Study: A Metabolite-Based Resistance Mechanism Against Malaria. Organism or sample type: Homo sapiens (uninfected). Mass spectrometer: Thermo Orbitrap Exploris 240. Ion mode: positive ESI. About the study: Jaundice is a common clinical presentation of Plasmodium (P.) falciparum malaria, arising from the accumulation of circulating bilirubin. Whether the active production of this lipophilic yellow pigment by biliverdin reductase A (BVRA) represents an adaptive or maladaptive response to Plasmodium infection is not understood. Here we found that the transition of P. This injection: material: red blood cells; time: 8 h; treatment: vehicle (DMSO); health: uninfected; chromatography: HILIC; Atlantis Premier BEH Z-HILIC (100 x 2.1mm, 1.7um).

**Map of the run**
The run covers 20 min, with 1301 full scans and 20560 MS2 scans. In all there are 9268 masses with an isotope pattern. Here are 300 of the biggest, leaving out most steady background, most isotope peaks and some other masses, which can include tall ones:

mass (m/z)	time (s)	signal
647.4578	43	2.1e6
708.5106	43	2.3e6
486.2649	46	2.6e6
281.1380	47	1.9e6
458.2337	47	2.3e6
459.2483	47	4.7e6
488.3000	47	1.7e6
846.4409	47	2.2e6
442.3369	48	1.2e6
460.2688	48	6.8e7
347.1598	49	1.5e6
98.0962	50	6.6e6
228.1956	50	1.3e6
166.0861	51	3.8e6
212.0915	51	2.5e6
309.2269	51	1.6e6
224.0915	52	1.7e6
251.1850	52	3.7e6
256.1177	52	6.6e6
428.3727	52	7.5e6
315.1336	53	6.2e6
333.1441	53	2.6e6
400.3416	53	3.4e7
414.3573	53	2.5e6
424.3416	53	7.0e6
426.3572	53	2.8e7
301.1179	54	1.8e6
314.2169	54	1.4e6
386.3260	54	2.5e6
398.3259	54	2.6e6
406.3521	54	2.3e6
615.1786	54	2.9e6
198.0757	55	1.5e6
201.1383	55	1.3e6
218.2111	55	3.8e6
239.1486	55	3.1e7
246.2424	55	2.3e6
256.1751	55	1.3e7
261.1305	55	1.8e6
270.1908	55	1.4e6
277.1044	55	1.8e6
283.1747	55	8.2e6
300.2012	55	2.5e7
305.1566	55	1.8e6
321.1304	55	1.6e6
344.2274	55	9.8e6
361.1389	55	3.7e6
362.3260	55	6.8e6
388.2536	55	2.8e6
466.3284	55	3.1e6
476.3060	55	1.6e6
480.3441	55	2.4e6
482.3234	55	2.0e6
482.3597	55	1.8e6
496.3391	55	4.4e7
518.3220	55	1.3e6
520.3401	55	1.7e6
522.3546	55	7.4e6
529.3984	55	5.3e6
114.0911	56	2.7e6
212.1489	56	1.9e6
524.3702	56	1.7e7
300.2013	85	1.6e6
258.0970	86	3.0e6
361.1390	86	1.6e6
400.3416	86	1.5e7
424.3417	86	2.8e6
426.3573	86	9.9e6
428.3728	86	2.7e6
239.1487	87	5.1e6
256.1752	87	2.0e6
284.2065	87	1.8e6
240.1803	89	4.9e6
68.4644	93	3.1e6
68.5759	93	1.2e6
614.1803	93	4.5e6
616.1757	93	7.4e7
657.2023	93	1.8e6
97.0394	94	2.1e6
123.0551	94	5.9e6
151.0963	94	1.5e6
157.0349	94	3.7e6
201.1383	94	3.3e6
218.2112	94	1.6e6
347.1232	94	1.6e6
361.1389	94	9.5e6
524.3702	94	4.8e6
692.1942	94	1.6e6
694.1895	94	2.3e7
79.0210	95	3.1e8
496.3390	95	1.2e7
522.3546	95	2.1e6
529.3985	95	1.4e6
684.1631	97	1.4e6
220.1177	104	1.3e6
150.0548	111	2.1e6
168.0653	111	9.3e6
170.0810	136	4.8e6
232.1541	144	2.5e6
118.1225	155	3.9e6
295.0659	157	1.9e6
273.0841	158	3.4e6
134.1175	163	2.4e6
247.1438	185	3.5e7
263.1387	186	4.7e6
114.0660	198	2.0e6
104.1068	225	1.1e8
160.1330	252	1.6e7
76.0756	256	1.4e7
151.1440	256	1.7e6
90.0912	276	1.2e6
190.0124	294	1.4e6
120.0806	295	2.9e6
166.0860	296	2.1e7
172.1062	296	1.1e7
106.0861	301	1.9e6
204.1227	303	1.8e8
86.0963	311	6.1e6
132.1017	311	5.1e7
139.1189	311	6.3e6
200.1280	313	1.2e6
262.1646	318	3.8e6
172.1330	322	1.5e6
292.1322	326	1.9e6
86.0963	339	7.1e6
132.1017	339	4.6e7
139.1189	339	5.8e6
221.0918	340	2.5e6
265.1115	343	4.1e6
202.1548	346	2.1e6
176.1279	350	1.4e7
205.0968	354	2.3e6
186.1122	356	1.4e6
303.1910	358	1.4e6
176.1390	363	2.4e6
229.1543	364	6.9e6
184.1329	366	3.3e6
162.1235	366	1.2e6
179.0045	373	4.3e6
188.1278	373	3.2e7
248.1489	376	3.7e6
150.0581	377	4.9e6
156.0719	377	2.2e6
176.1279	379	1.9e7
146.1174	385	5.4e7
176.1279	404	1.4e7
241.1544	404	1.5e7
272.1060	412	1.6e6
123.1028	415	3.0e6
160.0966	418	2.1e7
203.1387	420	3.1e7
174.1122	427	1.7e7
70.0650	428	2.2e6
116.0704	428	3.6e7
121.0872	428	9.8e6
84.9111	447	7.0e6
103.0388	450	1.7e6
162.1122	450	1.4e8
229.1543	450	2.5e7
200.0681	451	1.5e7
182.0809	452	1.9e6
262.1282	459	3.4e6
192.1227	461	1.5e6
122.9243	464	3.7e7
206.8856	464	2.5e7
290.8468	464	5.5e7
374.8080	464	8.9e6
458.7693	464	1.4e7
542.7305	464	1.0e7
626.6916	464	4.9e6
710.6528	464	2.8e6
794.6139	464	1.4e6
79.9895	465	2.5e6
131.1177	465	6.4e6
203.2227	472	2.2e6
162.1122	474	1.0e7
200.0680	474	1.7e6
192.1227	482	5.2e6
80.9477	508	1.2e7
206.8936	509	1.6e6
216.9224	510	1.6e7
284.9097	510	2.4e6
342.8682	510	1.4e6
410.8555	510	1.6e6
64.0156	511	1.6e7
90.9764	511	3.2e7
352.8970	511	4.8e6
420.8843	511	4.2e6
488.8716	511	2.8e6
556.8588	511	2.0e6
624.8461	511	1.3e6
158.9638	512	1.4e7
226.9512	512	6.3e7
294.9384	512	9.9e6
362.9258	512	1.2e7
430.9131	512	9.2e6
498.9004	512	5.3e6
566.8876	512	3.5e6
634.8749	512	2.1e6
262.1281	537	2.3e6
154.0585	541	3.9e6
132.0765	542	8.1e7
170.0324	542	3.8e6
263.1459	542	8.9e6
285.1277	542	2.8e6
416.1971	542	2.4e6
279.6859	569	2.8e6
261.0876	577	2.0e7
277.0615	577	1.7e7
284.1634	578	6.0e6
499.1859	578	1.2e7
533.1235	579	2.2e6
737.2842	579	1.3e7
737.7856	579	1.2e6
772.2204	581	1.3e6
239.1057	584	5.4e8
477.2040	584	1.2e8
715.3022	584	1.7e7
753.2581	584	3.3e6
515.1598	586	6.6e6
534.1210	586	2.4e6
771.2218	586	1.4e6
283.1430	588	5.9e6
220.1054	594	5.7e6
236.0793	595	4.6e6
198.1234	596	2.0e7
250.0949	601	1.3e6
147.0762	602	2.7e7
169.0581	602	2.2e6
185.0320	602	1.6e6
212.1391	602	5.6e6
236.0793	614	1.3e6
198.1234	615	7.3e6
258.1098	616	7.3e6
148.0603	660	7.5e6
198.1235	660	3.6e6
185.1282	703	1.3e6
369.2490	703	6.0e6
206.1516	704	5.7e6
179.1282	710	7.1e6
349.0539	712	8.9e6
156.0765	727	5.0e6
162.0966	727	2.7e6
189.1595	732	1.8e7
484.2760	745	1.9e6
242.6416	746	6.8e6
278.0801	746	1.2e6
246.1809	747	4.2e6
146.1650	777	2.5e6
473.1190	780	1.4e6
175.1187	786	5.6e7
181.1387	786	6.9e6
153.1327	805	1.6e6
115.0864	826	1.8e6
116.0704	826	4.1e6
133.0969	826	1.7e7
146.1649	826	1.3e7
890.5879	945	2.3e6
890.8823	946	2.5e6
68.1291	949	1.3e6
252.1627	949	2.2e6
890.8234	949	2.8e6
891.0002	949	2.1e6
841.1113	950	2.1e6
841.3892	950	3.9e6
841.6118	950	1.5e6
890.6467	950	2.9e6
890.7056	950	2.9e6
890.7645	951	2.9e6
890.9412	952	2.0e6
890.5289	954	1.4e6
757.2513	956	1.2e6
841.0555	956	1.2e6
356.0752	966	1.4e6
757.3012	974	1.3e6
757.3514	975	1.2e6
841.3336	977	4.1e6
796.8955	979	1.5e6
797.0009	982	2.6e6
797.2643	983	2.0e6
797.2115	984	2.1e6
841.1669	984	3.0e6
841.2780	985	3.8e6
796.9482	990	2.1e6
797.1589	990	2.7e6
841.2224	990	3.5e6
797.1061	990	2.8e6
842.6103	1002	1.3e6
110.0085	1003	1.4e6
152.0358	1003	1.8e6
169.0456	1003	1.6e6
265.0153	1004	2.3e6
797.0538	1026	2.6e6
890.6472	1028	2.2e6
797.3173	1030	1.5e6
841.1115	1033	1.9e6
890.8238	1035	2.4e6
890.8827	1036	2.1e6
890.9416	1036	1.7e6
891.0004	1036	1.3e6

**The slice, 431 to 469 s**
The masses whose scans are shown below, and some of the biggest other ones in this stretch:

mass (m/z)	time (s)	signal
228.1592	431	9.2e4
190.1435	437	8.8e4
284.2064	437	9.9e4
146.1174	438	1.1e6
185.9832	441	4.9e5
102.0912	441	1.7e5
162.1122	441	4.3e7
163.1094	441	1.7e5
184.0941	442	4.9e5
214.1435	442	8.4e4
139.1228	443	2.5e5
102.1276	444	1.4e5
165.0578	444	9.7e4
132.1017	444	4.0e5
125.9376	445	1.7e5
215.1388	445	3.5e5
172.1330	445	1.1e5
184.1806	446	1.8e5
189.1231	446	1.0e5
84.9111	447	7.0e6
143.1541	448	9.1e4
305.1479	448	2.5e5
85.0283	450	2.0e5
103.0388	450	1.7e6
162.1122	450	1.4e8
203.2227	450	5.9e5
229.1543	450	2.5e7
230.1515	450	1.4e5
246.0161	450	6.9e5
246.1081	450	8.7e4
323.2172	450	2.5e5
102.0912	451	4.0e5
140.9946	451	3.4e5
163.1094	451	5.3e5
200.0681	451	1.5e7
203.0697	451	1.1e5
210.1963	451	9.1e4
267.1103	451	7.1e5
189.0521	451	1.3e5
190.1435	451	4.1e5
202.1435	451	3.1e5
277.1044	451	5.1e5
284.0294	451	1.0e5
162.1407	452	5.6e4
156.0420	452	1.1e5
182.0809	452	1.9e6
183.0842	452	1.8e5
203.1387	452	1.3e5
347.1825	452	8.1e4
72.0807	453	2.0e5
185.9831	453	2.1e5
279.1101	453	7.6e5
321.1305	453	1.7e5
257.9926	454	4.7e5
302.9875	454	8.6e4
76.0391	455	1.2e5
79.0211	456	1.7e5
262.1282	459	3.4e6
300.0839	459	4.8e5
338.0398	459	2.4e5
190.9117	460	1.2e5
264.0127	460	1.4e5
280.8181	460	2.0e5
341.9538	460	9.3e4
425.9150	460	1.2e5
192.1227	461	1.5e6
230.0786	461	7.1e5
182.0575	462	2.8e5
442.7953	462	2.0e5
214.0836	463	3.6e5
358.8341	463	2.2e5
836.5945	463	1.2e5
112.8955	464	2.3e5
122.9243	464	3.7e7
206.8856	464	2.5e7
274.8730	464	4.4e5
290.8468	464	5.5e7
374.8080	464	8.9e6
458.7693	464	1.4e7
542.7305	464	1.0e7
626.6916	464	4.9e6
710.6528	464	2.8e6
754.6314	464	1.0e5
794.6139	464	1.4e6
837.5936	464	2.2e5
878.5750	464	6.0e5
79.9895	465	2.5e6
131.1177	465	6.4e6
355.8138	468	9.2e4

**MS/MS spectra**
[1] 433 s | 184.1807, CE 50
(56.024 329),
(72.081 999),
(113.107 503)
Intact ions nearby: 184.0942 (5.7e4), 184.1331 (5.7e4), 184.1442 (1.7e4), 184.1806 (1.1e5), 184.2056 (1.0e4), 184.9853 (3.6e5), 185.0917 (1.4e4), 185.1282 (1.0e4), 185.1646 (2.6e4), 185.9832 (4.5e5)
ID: Ion C10H22N3+, likely [M+H]+ of C10H21N3; structure open. The spectrum may be mixed.
Assigned peaks: 72.081: C4H10N+ | 113.107: C6H13N2+ (loss of C4H9N)

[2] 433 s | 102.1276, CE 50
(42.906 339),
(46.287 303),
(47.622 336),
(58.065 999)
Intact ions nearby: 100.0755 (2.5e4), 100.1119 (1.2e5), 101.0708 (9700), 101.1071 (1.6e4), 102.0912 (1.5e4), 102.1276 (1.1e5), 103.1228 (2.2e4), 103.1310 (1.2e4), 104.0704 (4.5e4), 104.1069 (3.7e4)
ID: Ion C6H16N+, likely [M+H]+ of C6H15N; structure open. Class: Organonitrogen compounds. A better scan would help confirm this.
Assigned peaks: 58.065: C3H8N+ (loss of C3H8)

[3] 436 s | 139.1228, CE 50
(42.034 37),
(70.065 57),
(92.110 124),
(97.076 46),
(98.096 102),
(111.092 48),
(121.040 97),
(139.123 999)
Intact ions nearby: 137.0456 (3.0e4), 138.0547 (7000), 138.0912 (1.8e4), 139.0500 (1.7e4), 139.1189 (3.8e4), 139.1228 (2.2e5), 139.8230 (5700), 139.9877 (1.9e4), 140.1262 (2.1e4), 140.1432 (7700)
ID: Composition C8H15N2+; not identified further.
Assigned peaks: 42.034: C2H4N+ (loss of C6H11N) | 70.065: C4H8N+ (loss of C4H7N) | 97.076: C5H9N2+ (loss of C3H6) | 98.096: C6H12N+ (loss of C2H3N) | 111.092: C6H11N2+ (loss of C2H4) | 139.123: C8H15N2+ (precursor)

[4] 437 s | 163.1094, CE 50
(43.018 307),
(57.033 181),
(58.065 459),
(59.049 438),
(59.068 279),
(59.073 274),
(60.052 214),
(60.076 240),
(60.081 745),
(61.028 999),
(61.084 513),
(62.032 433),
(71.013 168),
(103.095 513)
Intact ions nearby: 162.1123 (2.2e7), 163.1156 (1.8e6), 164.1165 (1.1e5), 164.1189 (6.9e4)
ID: Low-mass fragments fit 61.028 C2H5O2+, 60.081 C3H10N+, 59.049 C3H7O+, 58.065 C3H8N+, 57.033 C3H5O+, 43.018 C2H3O+. The spectrum may be mixed.

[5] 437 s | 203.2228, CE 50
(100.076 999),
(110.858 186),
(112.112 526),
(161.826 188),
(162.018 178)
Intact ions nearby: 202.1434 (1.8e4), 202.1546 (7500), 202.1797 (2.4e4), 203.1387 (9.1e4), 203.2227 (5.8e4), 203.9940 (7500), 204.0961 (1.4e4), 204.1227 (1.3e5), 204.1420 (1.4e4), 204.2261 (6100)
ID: Tentative composition C10H27N4+. Some main peaks are unassigned, so the spectrum may be mixed. The spectrum may be mixed.

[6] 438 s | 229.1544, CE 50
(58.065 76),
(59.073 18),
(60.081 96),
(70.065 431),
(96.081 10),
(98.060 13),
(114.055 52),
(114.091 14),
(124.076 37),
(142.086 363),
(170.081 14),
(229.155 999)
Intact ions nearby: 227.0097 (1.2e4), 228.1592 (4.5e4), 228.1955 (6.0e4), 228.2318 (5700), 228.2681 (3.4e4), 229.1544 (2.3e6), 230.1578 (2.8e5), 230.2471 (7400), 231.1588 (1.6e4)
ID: Likely Tmap, CC(C(=O)N1CCCC1C(=O)[O-])[N+](C)(C)C (C11H21N2O3, [M]+). Class: Carboxylic acids and derivatives.
Candidates for C11H20N2O3 [M]+, with the chance of each: Tmap, CC(C(=O)N1CCCC1C(=O)[O-])[N+](C)(C)C (0.70) | none of these (0.30)
Assigned peaks: 58.065: C3H8N+ | 60.081: C3H10N+ protonated trimethylamine | 70.065: C4H8N+ pyrrolinium (proline/pyrrolidine immonium) | 114.055: C5H8NO2+ | 124.076: C7H10NO+ | 142.086: C7H12NO2+ (loss of C4H9NO) | 229.155: C11H21N2O3+ (precursor)

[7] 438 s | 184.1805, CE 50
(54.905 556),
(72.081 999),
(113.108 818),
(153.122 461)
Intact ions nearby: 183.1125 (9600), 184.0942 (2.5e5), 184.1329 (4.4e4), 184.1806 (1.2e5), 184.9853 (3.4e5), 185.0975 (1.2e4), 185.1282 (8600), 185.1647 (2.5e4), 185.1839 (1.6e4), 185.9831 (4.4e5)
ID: Ion C10H22N3+, likely [M+H]+ of C10H21N3; structure open. The spectrum may be mixed.
Assigned peaks: 72.081: C4H10N+ | 113.108: C6H13N2+ (loss of C4H9N)

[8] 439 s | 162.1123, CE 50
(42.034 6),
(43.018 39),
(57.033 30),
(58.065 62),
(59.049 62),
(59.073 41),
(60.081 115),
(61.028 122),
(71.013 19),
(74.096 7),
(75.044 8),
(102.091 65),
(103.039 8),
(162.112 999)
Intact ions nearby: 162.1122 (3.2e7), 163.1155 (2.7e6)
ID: Tentatively (2-hydroxy-3-methoxy-3-oxopropyl)-trimethylazanium, COC(=O)C(O)C[N+](C)(C)C (C7H16NO3, [M]+). Class: Organonitrogen compounds.
Candidates, with the chance of each: (2-hydroxy-3-methoxy-3-oxopropyl)-trimethylazanium, COC(=O)C(O)C[N+](C)(C)C as [M]+ (0.56) | (2-carboxy-2-methoxyethyl)-trimethylazanium, COC(C[N+](C)(C)C)C(=O)[O-] as [M]+ (0.19) | Carnitine, C[N+](C)(C)CC(O)CC(=O)O as [M]+ (0.05) | none of these (0.20)
Assigned peaks: 42.034: C2H4N+ | 43.018: C2H3O+ | 57.033: C3H5O+ | 58.065: C3H8N+ | 59.049: C3H7O+ | 60.081: C3H10N+ | 61.028: C2H5O2+ | 71.013: C3H3O2+ | 74.096: C4H12N+ (loss of C3H4O3) | 75.044: C3H7O2+ (loss of C4H9NO) | 102.091: C5H12NO+ (loss of C2H4O2) | 103.039: C4H7O3+ (loss of C3H9N) | 162.112: C7H16NO3+ (precursor)

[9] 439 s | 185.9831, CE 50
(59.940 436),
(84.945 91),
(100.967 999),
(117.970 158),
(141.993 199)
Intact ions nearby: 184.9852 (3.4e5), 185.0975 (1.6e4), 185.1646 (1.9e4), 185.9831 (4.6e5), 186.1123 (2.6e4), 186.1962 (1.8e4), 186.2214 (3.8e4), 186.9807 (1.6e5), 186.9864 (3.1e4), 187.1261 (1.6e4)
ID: Reads as inorganic or metal-containing ion.

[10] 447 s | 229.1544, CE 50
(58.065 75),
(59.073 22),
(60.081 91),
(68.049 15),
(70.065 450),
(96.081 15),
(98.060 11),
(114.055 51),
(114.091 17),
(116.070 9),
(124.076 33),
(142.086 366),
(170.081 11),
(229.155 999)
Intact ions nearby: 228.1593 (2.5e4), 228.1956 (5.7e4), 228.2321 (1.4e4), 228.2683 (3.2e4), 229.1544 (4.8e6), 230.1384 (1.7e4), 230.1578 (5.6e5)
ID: Tentatively Tmap, CC(C(=O)N1CCCC1C(=O)[O-])[N+](C)(C)C (C11H21N2O3, [M]+). Class: Carboxylic acids and derivatives.
Candidates for C11H20N2O3 [M]+, with the chance of each: Tmap, CC(C(=O)N1CCCC1C(=O)[O-])[N+](C)(C)C (0.70) | none of these (0.30)
Assigned peaks: 58.065: C3H8N+ | 60.081: C3H10N+ | 70.065: C4H8N+ | 114.055: C5H8NO2+ | 124.076: C7H10NO+ | 142.086: C7H12NO2+ (loss of C4H9NO) | 229.155: C11H21N2O3+ (precursor)

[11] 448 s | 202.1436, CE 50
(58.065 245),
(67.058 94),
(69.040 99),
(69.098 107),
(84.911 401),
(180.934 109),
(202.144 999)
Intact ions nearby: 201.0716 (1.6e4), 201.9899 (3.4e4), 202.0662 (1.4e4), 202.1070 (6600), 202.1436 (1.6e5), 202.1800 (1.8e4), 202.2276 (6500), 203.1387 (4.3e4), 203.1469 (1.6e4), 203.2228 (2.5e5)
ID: Composition C10H20NO3+; not identified further. A better scan would help confirm this.

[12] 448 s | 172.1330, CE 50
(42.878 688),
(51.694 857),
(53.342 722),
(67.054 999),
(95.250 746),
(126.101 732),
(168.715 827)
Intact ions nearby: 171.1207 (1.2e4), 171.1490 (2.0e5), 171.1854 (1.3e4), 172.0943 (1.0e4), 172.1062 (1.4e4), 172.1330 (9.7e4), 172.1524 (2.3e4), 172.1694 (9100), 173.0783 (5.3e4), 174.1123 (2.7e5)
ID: Composition C9H18NO2+; not identified further. A better scan would help confirm this. Some main peaks are unassigned, so the spectrum may be mixed.

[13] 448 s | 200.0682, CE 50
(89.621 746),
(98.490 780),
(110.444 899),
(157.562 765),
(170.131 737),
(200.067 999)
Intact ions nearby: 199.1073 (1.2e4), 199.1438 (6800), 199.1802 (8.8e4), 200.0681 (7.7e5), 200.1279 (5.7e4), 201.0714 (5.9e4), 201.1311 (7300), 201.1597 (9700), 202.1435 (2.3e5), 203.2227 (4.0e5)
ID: Composition C7H15KNO3+; not identified further. Another ion of the same compound would help confirm this. Some main peaks are unassigned, so the spectrum may be mixed.

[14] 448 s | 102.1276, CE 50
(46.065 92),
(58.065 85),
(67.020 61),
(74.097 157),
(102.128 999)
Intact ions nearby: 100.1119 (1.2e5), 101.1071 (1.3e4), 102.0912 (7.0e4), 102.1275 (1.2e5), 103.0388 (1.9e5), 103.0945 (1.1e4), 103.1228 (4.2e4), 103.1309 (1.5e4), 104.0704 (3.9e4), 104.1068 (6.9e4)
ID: Likely Triethylamine, CCN(CC)CC (C6H15N, [M+H]+). Class: Organonitrogen compounds.
Candidates for C6H15N [M+H]+, with the chance of each: Triethylamine, CCN(CC)CC (0.70) | none of these (0.30)
Assigned peaks: 46.065: C2H8N+ (loss of C4H8) | 58.065: C3H8N+ (loss of C3H8) | 74.097: C4H12N+ (loss of C2H4) | 102.128: C6H16N+ (precursor)

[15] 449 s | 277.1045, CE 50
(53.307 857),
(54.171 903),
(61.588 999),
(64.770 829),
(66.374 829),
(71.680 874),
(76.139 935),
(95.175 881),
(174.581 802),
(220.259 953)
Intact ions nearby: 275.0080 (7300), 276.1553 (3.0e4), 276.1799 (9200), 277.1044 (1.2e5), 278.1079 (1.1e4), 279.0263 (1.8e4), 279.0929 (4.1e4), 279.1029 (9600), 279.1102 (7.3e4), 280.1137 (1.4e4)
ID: Composition C10H22KO6+; not identified further. Another ion of the same compound would help confirm this. Some main peaks are unassigned, so the spectrum may be mixed.

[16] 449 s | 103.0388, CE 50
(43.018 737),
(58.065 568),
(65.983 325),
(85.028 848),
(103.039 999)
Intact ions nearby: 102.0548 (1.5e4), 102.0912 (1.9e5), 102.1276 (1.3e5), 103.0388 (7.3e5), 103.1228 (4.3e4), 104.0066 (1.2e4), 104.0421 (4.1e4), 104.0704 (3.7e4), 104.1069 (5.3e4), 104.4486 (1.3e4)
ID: Composition C4H7O3+; not identified further. Possibly formed in the source.
Assigned peaks: 43.018: C2H3O+ (loss of C2H4O2) | 85.028: C4H5O2+ (loss of H2O) | 103.039: C4H7O3+ (precursor)

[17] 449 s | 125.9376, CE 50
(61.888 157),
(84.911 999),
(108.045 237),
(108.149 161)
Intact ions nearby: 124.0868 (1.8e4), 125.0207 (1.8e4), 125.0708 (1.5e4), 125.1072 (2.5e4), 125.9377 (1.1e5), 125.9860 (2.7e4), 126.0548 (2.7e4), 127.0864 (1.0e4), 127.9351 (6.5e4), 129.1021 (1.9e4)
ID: Reads as inorganic or metal-containing ion.

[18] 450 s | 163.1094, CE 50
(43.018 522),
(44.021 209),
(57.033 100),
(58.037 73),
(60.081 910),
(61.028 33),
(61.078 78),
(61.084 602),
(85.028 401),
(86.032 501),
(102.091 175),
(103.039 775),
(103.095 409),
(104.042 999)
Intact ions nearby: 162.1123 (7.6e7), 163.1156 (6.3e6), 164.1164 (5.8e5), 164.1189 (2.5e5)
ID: Low-mass fragments fit 103.039 C4H7O3+, 102.091 C5H12NO+, 60.081 C3H10N+, 57.033 C3H5O+, 43.018 C2H3O+. The spectrum may be mixed.

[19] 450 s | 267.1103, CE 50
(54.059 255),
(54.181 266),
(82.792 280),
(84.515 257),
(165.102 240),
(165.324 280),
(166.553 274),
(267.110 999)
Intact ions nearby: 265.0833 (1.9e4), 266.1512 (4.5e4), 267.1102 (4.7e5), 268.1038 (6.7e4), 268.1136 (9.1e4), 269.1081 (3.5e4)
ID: Tentative composition C11H20KN2O3+. Another ion of the same compound would help confirm this. Some main peaks are unassigned, so the spectrum may be mixed.

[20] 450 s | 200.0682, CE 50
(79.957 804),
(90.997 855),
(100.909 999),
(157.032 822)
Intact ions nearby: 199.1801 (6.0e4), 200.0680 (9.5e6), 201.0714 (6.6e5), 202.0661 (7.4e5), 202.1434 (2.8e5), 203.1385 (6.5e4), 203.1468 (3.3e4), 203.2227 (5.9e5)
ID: Composition C7H15KNO3+; not identified further. Another ion of the same compound would help confirm this. Some main peaks are unassigned, so the spectrum may be mixed.

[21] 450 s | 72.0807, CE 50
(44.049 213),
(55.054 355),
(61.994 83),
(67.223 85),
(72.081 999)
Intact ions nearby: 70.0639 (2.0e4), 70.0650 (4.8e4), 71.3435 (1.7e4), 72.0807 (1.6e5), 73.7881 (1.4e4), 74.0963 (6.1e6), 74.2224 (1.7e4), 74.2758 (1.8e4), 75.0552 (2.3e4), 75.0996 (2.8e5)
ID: Ion C4H10N+, likely [M+H]+ of C4H9N; structure open.
Candidates for C4H9N [M+H]+, with the chance of each: Pyrrolidine, C1CCNC1 (0.18) | N-methylprop-1-en-2-amine, C=C(C)NC (0.04) | but-1-en-2-amine, C=C(N)CC (0.03) | none of these (0.75)
Assigned peaks: 44.049: C2H6N+ (loss of C2H4) | 55.054: C4H7+ (loss of NH3) | 72.081: C4H10N+ (precursor)

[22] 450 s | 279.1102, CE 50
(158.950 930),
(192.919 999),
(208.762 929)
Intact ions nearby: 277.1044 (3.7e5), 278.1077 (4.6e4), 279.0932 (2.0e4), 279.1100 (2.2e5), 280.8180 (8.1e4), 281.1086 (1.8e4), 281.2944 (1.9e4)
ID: Composition C12H20KN2O3+; not identified further. Another ion of the same compound would help confirm this. Some main peaks are unassigned, so the spectrum may be mixed.

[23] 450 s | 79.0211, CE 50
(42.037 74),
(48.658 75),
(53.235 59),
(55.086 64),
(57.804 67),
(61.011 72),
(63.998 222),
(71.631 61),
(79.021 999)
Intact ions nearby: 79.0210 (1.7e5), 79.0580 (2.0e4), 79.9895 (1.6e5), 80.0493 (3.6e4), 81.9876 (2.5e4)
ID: Ion C2H7OS+, likely [M+H]+ of C2H6OS; structure open.

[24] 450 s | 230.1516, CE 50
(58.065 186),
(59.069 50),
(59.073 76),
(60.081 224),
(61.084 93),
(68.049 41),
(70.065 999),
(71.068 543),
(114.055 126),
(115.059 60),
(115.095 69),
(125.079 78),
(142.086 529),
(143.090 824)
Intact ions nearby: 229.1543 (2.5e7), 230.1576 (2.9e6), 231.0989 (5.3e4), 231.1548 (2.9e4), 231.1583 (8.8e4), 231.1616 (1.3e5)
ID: Low-mass fragments fit 142.086 C7H12NO2+, 114.055 C5H8NO2+, 70.065 C4H8N+, 60.081 C3H10N+, 58.065 C3H8N+. Commonly read as 70.065 (proline immonium), though other structures fit. The spectrum may be mixed.

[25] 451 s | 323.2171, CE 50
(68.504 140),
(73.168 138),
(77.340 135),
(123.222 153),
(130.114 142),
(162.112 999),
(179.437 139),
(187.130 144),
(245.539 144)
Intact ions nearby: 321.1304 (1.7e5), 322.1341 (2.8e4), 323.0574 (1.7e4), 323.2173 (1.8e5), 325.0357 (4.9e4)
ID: Comes out with scan 13, and the two masses fit one molecule, C7H15NO3, as [M+K]+ there and [2M+H]+ here. That would make the ion C14H31N2O6+.

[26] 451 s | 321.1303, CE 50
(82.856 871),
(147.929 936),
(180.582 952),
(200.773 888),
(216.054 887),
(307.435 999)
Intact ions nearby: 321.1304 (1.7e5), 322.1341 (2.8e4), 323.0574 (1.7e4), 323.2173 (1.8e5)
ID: Tentative composition C12H26KO7+. Another ion of the same compound would help confirm this. Some main peaks are unassigned, so the spectrum may be mixed.

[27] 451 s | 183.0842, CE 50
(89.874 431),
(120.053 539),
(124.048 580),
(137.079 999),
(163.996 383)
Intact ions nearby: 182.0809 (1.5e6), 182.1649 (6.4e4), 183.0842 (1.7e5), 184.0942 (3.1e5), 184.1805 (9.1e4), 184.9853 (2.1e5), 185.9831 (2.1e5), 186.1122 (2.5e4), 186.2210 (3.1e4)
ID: Composition C9H12NO3+; not identified further. What was isolated is the M+1 isotope of that ion.

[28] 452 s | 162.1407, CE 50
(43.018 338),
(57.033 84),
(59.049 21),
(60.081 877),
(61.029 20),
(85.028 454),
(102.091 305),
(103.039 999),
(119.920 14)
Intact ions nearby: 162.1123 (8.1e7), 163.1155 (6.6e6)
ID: Unassigned. The spectrum may be mixed.

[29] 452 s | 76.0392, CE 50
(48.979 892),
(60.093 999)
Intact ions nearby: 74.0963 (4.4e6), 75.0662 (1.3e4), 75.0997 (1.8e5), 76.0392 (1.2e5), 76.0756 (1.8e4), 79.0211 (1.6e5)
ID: Tentative composition C2H6NO2+. A better scan would help confirm this. Some main peaks are unassigned, so the spectrum may be mixed.

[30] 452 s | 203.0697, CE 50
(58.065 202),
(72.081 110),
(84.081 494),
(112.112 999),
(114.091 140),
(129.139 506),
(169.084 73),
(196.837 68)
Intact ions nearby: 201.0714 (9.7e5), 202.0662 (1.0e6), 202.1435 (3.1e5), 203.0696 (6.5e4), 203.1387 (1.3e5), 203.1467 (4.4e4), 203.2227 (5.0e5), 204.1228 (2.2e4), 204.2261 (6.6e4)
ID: Low-mass fragments fit 114.091 C6H12NO+, 84.081 C5H10N+, 72.081 C4H10N+, 58.065 C3H8N+. Commonly read as 84.081 (lysine or pipecolate immonium), though other structures fit. The spectrum may be mixed.

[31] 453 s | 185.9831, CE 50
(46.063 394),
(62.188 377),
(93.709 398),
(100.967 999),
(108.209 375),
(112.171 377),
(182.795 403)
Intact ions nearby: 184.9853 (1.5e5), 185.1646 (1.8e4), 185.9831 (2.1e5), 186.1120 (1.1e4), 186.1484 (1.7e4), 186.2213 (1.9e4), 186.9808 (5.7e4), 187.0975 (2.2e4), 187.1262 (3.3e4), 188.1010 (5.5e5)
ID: Reads as inorganic or metal-containing ion. A better scan would help confirm this.

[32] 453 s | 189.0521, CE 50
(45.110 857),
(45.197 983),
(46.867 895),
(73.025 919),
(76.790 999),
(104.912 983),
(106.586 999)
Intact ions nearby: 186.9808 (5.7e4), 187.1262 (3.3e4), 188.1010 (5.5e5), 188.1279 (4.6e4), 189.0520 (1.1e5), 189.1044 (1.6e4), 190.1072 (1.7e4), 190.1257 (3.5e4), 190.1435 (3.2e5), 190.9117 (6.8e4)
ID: Tentative composition C6H14KO4+. Another ion of the same compound would help confirm this. Some main peaks are unassigned, so the spectrum may be mixed.

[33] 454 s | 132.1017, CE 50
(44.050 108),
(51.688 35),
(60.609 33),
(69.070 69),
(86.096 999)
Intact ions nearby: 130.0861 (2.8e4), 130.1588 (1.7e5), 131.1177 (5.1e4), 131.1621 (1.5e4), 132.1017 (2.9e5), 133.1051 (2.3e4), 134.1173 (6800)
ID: Likely Leucine, CC(C)CC(N)C(=O)O or a close isomer (C6H13NO2, [M+H]+). Class: Carboxylic acids and derivatives.
Assigned peaks: 44.050: C2H6N+ (loss of C4H8O2) | 69.070: C5H9+ (loss of CH5NO2) | 86.096: C5H12N+ (loss of CH2O2)

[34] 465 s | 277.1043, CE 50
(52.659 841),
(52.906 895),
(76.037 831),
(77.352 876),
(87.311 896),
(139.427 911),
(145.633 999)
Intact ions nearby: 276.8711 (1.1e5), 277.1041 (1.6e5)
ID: Tentative composition C10H22KO6+. Another ion of the same compound would help confirm this. Some main peaks are unassigned, so the spectrum may be mixed.

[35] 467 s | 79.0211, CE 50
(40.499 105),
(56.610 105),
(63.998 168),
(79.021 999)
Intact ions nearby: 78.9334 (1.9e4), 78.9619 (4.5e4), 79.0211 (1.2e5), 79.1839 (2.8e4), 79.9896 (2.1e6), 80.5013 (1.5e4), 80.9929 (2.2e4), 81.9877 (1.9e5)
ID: Composition C2H7OS+; not identified further. A better scan would help confirm this.

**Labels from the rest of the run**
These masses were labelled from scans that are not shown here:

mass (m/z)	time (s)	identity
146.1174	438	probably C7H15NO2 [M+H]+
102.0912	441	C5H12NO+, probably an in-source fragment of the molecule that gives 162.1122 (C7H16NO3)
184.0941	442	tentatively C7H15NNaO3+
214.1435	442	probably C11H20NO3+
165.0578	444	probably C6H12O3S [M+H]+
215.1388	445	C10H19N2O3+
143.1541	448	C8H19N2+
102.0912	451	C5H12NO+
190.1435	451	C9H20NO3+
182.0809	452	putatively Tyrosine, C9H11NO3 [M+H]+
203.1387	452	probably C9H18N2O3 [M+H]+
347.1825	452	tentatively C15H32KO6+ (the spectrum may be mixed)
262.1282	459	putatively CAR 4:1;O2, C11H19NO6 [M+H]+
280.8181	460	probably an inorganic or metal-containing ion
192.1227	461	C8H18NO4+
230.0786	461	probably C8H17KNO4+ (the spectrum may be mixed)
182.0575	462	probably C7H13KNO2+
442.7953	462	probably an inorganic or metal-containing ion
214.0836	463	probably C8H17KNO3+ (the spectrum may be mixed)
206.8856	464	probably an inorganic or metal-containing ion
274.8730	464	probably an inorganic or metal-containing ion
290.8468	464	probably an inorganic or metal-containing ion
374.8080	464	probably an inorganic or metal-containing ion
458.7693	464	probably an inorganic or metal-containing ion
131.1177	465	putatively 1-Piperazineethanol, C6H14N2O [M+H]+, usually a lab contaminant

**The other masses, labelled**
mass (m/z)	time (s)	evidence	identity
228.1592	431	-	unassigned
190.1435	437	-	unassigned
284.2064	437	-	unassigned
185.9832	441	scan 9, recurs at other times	probably an inorganic or metal-containing ion (perhaps background, or a peak's tail)
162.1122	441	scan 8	tentatively (2-hydroxy-3-methoxy-3-oxopropyl)-trimethylazanium, C7H16NO3 [M]+
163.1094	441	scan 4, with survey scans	probably an isotope peak of 162.1122
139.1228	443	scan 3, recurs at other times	C8H15N2+ (perhaps background, or a peak's tail)
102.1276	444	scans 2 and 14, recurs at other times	likely Triethylamine, C6H15N [M+H]+, usually a lab contaminant (perhaps background, or a peak's tail)
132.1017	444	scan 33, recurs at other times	likely Leucine or an isomer, C6H13NO2 [M+H]+ (perhaps background, or a peak's tail)
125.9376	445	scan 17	probably an inorganic or metal-containing ion
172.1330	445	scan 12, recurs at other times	probably C9H18NO2+ (the spectrum may be mixed) (perhaps background, or a peak's tail)
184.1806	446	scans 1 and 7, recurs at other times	probably C10H21N3 [M+H]+ (the spectrum may be mixed) (perhaps background, or a peak's tail)
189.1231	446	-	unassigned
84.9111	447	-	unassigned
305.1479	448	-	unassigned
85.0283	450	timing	probably [M+H-H2O]+ of the molecule that gives 103.0388 (C4H6O3)
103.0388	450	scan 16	C4H7O3+, which with 140.9946 and 85.0283 fits [M+H]+ of C4H6O3
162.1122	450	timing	probably [M+H]+ of the molecule that gives 200.0681 (C7H15NO3)
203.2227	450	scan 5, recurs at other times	tentatively C10H27N4+ (the spectrum may be mixed) (perhaps background, or a peak's tail)
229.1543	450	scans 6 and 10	likely Tmap, C11H21N2O3 [M]+
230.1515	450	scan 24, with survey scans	probably an isotope peak of 229.1543
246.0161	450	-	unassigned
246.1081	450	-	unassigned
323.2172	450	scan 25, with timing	probably [2M+H]+ of the molecule that gives 200.0681 (C7H15NO3)
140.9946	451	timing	probably [M+K]+ of the molecule that gives 103.0388 (C4H6O3)
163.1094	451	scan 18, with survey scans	probably an isotope peak of 162.1122
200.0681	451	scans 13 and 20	probably C7H15KNO3+ (the spectrum may be mixed), which with 162.1122 and 323.2172 fits [M+K]+ of C7H15NO3
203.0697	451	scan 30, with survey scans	probably an isotope peak of 200.0681
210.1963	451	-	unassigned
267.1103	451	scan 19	tentatively C11H20KN2O3+ (the spectrum may be mixed)
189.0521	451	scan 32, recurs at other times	tentatively C6H14KO4+ (the spectrum may be mixed) (perhaps background, or a peak's tail)
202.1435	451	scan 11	probably C10H20NO3+
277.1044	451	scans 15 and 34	probably C10H22KO6+ (the spectrum may be mixed)
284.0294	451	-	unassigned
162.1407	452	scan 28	unassigned
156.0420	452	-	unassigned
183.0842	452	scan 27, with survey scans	probably an isotope peak of 182.0809
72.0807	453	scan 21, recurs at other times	probably C4H9N [M+H]+ (perhaps background, or a peak's tail)
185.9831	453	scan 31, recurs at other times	probably an inorganic or metal-containing ion (perhaps background, or a peak's tail)
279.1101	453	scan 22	probably C12H20KN2O3+ (the spectrum may be mixed)
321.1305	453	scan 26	tentatively C12H26KO7+ (the spectrum may be mixed)
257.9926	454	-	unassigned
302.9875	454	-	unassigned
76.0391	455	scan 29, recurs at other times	tentatively C2H6NO2+ (the spectrum may be mixed) (perhaps background, or a peak's tail)
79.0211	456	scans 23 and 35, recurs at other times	probably C2H6OS [M+H]+ (perhaps background, or a peak's tail)
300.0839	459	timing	probably [M+K]+ of the molecule that gives 262.1282 (putatively CAR 4:1;O2)
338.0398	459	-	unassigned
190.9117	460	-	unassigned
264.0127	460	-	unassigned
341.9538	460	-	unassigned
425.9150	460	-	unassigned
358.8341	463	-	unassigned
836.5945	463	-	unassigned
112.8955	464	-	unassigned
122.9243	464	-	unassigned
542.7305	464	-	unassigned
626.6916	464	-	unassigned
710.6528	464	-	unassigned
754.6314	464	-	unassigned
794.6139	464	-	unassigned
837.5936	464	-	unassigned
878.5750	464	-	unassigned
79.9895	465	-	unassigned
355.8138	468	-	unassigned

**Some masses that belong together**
- At 441 s, 2 masses probably come from one molecule, tentatively (2-hydroxy-3-methoxy-3-oxopropyl)-trimethylazanium (C7H16NO3): 162.1122 [M]+ and 102.0912 fragment.
- At 450 s, 3 masses probably come from one molecule, C4H6O3: 103.0388 [M+H]+, 140.9946 [M+K]+ and 85.0283 [M+H-H2O]+.
- At 451 s, 3 masses probably come from one molecule, C7H15NO3: 200.0681 [M+K]+, 162.1122 [M+H]+ and 323.2172 [2M+H]+.
- At 459 s, 2 masses probably come from one molecule, putatively CAR 4:1;O2 (C11H19NO6): 262.1282 [M+H]+ and 300.0839 [M+K]+.